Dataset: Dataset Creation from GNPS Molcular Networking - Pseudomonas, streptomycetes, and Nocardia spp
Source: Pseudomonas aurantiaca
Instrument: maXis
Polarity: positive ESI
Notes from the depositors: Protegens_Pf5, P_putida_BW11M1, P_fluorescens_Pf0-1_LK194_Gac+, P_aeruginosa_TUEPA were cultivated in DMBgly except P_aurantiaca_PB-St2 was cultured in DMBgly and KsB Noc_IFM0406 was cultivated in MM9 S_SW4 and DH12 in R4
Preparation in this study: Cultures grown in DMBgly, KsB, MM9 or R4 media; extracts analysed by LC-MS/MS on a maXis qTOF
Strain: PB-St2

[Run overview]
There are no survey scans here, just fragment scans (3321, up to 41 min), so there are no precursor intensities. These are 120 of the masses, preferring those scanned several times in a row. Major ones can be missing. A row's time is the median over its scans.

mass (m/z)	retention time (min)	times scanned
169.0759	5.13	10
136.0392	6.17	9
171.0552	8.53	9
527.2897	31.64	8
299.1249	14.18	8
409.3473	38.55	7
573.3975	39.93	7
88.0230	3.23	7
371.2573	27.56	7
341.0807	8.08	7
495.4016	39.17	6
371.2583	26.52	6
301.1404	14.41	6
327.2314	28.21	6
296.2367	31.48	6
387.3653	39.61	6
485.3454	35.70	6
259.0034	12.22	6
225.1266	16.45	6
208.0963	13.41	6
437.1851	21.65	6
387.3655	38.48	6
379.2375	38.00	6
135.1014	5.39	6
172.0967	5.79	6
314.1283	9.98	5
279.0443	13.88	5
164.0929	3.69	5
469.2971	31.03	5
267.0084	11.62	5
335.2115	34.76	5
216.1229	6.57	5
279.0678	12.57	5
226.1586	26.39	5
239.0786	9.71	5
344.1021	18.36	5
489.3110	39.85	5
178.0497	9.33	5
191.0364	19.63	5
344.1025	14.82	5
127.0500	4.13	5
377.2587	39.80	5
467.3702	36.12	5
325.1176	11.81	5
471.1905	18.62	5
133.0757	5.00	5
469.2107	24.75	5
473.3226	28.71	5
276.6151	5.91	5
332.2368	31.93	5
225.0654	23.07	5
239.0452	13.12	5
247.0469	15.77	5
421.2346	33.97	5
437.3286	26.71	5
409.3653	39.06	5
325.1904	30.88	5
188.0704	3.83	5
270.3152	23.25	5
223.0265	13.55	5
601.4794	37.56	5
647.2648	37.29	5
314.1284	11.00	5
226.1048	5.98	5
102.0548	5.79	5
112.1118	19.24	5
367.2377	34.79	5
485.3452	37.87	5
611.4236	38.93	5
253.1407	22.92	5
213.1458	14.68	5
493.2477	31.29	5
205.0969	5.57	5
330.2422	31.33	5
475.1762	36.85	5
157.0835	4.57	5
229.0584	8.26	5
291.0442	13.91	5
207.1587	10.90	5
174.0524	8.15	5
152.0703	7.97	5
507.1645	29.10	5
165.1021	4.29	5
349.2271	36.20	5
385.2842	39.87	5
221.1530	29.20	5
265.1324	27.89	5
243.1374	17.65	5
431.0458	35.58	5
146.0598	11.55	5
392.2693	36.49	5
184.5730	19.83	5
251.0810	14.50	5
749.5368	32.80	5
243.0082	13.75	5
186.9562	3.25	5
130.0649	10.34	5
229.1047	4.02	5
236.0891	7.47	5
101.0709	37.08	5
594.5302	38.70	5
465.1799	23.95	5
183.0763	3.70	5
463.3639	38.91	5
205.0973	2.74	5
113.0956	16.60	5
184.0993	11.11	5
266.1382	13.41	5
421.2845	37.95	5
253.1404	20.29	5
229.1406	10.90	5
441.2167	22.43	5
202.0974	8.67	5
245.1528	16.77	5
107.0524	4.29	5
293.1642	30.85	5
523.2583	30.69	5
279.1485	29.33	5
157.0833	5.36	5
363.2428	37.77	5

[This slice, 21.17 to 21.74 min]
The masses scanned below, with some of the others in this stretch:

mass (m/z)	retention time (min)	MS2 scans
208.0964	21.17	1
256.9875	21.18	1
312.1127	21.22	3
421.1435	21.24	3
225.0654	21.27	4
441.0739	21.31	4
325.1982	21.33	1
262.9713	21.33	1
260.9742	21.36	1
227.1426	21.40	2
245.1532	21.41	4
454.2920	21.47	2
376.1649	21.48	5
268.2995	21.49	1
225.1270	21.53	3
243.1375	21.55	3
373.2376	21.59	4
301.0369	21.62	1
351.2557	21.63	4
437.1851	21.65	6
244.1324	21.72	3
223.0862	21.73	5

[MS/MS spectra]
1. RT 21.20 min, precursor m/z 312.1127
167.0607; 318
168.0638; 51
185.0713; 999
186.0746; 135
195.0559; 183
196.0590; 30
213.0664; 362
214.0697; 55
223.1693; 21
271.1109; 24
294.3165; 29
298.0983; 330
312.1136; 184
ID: C20H14N3O+; most likely C20H13N3O as [M+H]+. No structure assigned.
Ranked candidates for C20H13N3O [M+H]+:
(1H-Indol-3-yl)(9H-pyrido[3,4-b]indol-1-yl)methanone, O=C(c1c[nH]c2ccccc12)c1nccc2c1[nH]c1ccccc12 (0.16)
Marinoquinoline F, O=C(c1c[nH]c2ccccc12)c1nc2ccccc2c2cc[nH]c12 (0.10)
something else (0.74)
Fragment ions:
167.0607: C11H7N2+
185.0713: C11H9N2O+
195.0559: C12H7N2O+
298.0983: C19H12N3O+ (CH2 lost)
312.1136: C20H14N3O+ (precursor)

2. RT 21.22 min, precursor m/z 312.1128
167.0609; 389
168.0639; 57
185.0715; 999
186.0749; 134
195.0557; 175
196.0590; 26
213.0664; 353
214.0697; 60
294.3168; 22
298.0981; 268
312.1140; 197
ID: C20H14N3O+; most likely C20H13N3O as [M+H]+. No structure assigned.
Ranked candidates for C20H13N3O [M+H]+:
(1H-Indol-3-yl)(9H-pyrido[3,4-b]indol-1-yl)methanone, O=C(c1c[nH]c2ccccc12)c1nccc2c1[nH]c1ccccc12 (0.16)
Marinoquinoline F, O=C(c1c[nH]c2ccccc12)c1nc2ccccc2c2cc[nH]c12 (0.10)
something else (0.74)
Fragment ions:
167.0609: C11H7N2+
185.0715: C11H9N2O+
195.0557: C12H7N2O+
298.0981: C19H12N3O+ (CH2 lost)
312.1140: C20H14N3O+ (precursor)

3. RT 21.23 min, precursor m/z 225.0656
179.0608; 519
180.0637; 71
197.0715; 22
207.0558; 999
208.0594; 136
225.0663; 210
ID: phenazine-1-carboxylic acid, O=C(O)c1cccc2nc3ccccc3nc12 or a close isomer (C13H8N2O2, [M+H]+).
Ranked candidates for C13H8N2O2 [M+H]+:
phenazine-1-carboxylic acid, O=C(O)c1cccc2nc3ccccc3nc12 (0.47)
something else (0.53)
Fragment ions:
179.0608: C12H7N2+ (CH2O2 lost)
207.0558: C13H7N2O+ (H2O lost)
225.0663: C13H9N2O2+ (precursor)

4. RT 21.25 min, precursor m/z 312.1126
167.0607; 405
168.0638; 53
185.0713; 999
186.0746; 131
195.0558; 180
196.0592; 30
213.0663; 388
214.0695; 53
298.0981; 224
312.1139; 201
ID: C20H14N3O+; most likely C20H13N3O as [M+H]+. No structure assigned.
Ranked candidates for C20H13N3O [M+H]+:
(1H-Indol-3-yl)(9H-pyrido[3,4-b]indol-1-yl)methanone, O=C(c1c[nH]c2ccccc12)c1nccc2c1[nH]c1ccccc12 (0.16)
Marinoquinoline F, O=C(c1c[nH]c2ccccc12)c1nc2ccccc2c2cc[nH]c12 (0.10)
something else (0.74)
Fragment ions:
167.0607: C11H7N2+
185.0713: C11H9N2O+
195.0558: C12H7N2O+
298.0981: C19H12N3O+ (CH2 lost)
312.1139: C20H14N3O+ (precursor)

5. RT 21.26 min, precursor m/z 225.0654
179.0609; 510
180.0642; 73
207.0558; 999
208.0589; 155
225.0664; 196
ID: phenazine-1-carboxylic acid, O=C(O)c1cccc2nc3ccccc3nc12 or a close isomer (C13H8N2O2, [M+H]+). Class: Diazanaphthalenes.
Ranked candidates for C13H8N2O2 [M+H]+:
phenazine-1-carboxylic acid, O=C(O)c1cccc2nc3ccccc3nc12 (0.47)
something else (0.53)
Fragment ions:
179.0609: C12H7N2+ (CH2O2 lost)
207.0558: C13H7N2O+ (H2O lost)
225.0664: C13H9N2O2+ (precursor)

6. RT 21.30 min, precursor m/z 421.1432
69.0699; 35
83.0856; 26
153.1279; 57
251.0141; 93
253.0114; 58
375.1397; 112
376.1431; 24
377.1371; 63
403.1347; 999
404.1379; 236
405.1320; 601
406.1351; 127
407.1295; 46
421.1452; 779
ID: Losses from the precursor: H2O to 403.1347, CH2O2 to 375.1397.

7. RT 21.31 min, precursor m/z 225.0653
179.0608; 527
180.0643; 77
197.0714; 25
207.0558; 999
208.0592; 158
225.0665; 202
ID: phenazine-1-carboxylic acid, O=C(O)c1cccc2nc3ccccc3nc12 or a close isomer (C13H8N2O2, [M+H]+). Class: Diazanaphthalenes.
Ranked candidates for C13H8N2O2 [M+H]+:
phenazine-1-carboxylic acid, O=C(O)c1cccc2nc3ccccc3nc12 (0.47)
something else (0.53)
Fragment ions:
179.0608: C12H7N2+ (CH2O2 lost)
207.0558: C13H7N2O+ (H2O lost)
225.0665: C13H9N2O2+ (precursor)

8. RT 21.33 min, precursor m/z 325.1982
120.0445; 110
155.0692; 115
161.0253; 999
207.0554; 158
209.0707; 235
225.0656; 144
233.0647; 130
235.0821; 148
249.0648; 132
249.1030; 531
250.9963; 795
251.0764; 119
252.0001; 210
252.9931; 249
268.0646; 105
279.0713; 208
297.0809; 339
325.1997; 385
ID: Ion formula probably C16H30NaO5+. This scan alone may not settle the call. Much of the strong signal is not assigned to this ion.

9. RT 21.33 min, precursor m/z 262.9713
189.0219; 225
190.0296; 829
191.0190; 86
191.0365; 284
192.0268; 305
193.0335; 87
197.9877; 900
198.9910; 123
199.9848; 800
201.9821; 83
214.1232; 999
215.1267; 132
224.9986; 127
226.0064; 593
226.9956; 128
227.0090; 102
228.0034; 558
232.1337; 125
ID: Ion formula probably C10H8Cl3N2+. The selected precursor is its M+2 isotope peak.

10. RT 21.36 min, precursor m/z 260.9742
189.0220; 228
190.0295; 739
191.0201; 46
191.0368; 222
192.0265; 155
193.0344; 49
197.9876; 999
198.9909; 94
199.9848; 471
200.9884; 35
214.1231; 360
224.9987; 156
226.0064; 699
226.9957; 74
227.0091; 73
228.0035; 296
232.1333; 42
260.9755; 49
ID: C10H8Cl3N2+; most likely C10H7Cl3N2 as [M+H]+. No structure assigned.

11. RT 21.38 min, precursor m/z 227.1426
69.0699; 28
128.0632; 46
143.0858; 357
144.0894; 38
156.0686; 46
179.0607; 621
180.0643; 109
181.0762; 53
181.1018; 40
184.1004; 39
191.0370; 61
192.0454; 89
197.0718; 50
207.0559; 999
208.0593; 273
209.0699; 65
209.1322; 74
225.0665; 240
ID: Ion formula C16H19O+; adduct and structure open. Another ion of the same compound would help confirm this. Much of the strong signal is not assigned to this ion.

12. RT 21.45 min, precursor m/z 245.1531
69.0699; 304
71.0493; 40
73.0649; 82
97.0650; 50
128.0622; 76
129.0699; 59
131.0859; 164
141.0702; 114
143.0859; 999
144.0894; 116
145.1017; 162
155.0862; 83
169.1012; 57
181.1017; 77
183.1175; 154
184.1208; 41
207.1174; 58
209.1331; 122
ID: Ion formula C16H21O2+; adduct and structure open.
Fragment ions:
69.0699: C5H9+
71.0493: C4H7O+
73.0649: C4H9O+
97.0650: C6H9O+
129.0699: C10H9+
131.0859: C10H11+
141.0702: C11H9+
143.0859: C11H11+
145.1017: C11H13+
155.0862: C12H11+ (C4H10O2 lost)
169.1012: C13H13+ (C3H8O2 lost)
181.1017: C14H13+
183.1175: C14H15+ (C2H6O2 lost)
209.1331: C16H17+ (2 H2O lost)

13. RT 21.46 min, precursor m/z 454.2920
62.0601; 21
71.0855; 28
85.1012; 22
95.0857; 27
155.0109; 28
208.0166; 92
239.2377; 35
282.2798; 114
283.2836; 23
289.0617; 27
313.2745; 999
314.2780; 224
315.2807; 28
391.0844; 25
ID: Lipid: LPE 16:0 (C21H44NO7P, [M+H]+).
Fragment ions:
282.2798: C18H36NO+
313.2745: C19H37O3+

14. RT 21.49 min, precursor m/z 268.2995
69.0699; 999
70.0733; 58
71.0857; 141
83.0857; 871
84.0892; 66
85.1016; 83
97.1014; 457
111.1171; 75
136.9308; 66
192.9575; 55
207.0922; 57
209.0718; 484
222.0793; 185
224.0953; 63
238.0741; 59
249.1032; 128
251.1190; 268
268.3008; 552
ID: Ion formula C18H38N+; adduct and structure open.
Fragment ions:
69.0699: C5H9+
71.0857: C5H11+
83.0857: C6H11+
85.1016: C6H13+
97.1014: C7H13+
111.1171: C8H15+
268.3008: C18H38N+ (precursor)

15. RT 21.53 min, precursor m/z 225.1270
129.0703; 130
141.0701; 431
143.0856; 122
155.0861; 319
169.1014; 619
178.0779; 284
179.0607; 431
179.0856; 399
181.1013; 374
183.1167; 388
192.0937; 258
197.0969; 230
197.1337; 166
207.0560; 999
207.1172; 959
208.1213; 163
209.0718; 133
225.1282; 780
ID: Ion formula probably C16H17O+.
Fragment ions:
129.0703: C10H9+ (C6H8O lost)
141.0701: C11H9+ (C5H8O lost)
143.0856: C11H11+ (C5H6O lost)
155.0861: C12H11+ (C4H6O lost)
169.1014: C13H13+ (C3H4O lost)
178.0779: C14H10+•
179.0856: C14H11+ (C2H6O lost)
181.1013: C14H13+ (C2H4O lost)
183.1167: C14H15+ (C2H2O lost)
192.0937: C15H12+•
197.0969: C14H13O+ (C2H4 lost)
197.1337: C15H17+ (CO lost)
207.1172: C16H15+ (H2O lost)
225.1282: C16H17O+ (precursor)

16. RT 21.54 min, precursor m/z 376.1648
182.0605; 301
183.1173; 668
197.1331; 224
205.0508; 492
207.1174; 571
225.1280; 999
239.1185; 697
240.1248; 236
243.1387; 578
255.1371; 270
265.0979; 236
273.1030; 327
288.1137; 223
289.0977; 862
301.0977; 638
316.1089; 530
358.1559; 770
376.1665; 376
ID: Ion formula probably C22H22N3O3+.
Fragment ions:
182.0605: C12H8NO+
183.1173: C14H15+
197.1331: C15H17+
207.1174: C16H15+
225.1280: C16H17O+
239.1185: C15H15N2O+
243.1387: C16H19O2+
265.0979: C16H13N2O2+
273.1030: C18H13N2O+
288.1137: C18H14N3O+ (C4H8O2 lost)
289.0977: C18H13N2O2+ (C4H9NO lost)
301.0977: C19H13N2O2+ (C3H9NO lost)
316.1089: C19H14N3O2+ (C3H8O lost)
358.1559: C22H20N3O2+ (H2O lost)
376.1665: C22H22N3O3+ (precursor)

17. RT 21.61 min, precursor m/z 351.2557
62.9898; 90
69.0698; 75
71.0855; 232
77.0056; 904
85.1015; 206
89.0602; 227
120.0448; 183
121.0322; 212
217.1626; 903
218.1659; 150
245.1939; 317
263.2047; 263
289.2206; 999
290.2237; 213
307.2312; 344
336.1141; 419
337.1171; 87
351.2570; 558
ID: Formula candidates: C18H39O4S+, score 0.60. The first would be C18H38O4S as [M+H]+. If C18H39O4S+: peaks explained: 307.2312 C16H35O3S+, 289.2206 C16H33O2S+, 263.2047 C14H31O2S+, 245.1939 C14H29OS+, 217.1626 C12H25OS+, 121.0322 C4H9O2S+, 85.1015 C6H13+, 77.0056 C2H5OS+, 71.0855 C5H11+, 69.0698 C5H9+, 62.9898 CH3OS+.

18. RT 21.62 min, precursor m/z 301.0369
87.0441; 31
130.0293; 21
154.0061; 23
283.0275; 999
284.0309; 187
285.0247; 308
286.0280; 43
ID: Ion formula probably C15H10ClN2O3+.
Ranked candidates for C15H9ClN2O3 [M+H]+:
6-chloro-3-nitro-4-phenyl-1H-quinolin-2-one, O=c1[nH]c2ccc(Cl)cc2c(-c2ccccc2)c1[N+](=O)[O-] (0.20)
something else (0.80)
Fragment ions:
283.0275: C15H8ClN2O2+ (H2O lost)

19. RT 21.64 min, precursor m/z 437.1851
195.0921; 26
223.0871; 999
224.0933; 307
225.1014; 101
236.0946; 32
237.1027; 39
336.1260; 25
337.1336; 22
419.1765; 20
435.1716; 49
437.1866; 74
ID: Formula candidates: C20H29N4O5S+, score 0.33.

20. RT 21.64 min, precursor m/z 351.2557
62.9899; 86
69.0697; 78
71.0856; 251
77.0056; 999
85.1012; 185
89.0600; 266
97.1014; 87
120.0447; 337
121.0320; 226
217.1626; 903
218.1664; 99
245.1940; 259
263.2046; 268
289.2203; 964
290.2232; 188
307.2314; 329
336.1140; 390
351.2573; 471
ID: Small ions: 97.1014 C7H13+, 89.0600 C4H9O2+, 85.1012 C6H13+, 71.0856 C5H11+, 69.0697 C5H9+. Formula candidates: C18H39O4S+, score 0.45.

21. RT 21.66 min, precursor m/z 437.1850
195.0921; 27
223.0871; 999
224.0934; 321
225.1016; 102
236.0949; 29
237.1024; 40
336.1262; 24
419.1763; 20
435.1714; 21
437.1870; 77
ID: Formula candidates: C28H25N2O3+, score 0.72; C20H29N4O5S+, score 0.11. The first would be C28H24N2O3 as [M+H]+. If C28H25N2O3+: fragments: 237.1024 C15H13N2O+, 225.1016 C14H13N2O+, 223.0871 C14H11N2O+.

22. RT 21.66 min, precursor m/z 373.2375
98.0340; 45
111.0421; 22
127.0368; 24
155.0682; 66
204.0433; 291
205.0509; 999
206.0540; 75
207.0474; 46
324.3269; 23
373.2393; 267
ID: Ion formula probably C18H38NaO4S+.
Ranked candidates for C18H38O4S [M+Na]+:
CCCCCCCCCCCCS(=O)CCOCCOCCO (in silico) (0.13)
something else (0.87)
Fragment ions:
155.0682: C6H12NaO3+
373.2393: C18H38NaO4S+ (precursor)

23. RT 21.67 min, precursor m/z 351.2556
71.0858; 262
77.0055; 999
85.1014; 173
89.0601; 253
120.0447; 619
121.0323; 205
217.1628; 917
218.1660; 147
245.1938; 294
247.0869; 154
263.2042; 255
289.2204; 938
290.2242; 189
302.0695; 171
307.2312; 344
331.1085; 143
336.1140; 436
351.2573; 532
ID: Small ions: 89.0601 C4H9O2+, 85.1014 C6H13+, 71.0858 C5H11+. Formula candidates: C18H39O4S+, score 0.21.

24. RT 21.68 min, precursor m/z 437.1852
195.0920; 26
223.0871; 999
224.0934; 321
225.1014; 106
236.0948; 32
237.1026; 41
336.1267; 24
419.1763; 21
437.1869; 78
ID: Formula candidates: C28H25N2O3+, score 0.73; C20H29N4O5S+, score 0.09. The first would be C28H24N2O3 as [M+H]+. If C28H25N2O3+: fragments: 237.1026 C15H13N2O+, 225.1014 C14H13N2O+, 223.0871 C14H11N2O+.

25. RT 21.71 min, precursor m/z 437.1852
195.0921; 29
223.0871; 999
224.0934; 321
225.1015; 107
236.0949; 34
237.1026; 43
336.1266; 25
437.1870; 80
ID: Formula candidates: C28H25N2O3+, score 0.71; C20H29N4O5S+, score 0.09. The first would be C28H24N2O3 as [M+H]+. If C28H25N2O3+: fragment formulas: 237.1026 C15H13N2O+, 225.1015 C14H13N2O+, 223.0871 C14H11N2O+.

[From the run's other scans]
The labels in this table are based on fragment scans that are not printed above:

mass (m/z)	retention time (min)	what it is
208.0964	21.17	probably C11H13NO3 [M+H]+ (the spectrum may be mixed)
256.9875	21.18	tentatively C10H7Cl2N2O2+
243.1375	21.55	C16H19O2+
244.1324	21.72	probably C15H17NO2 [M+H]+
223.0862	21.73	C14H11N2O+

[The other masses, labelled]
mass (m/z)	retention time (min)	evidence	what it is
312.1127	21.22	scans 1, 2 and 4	probably C20H13N3O [M+H]+
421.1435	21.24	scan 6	unknown
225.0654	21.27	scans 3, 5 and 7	phenazine-1-carboxylic acid or an isomer, C13H8N2O2 [M+H]+
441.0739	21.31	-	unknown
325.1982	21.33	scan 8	tentatively C16H30NaO5+ (the spectrum may be mixed)
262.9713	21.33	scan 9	perhaps an isotope peak of C10H8Cl3N2+
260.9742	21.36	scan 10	probably C10H7Cl3N2 [M+H]+
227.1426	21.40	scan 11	probably C16H19O+ (the spectrum may be mixed)
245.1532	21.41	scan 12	C16H21O2+
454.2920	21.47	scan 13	LPE 16:0, C21H44NO7P [M+H]+
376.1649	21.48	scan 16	tentatively C22H22N3O3+
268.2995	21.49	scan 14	C18H38N+
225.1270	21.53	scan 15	tentatively C16H17O+
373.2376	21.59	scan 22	tentatively C18H38NaO4S+
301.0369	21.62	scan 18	tentatively C15H10ClN2O3+
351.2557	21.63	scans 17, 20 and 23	unknown
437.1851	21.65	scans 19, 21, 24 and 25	unknown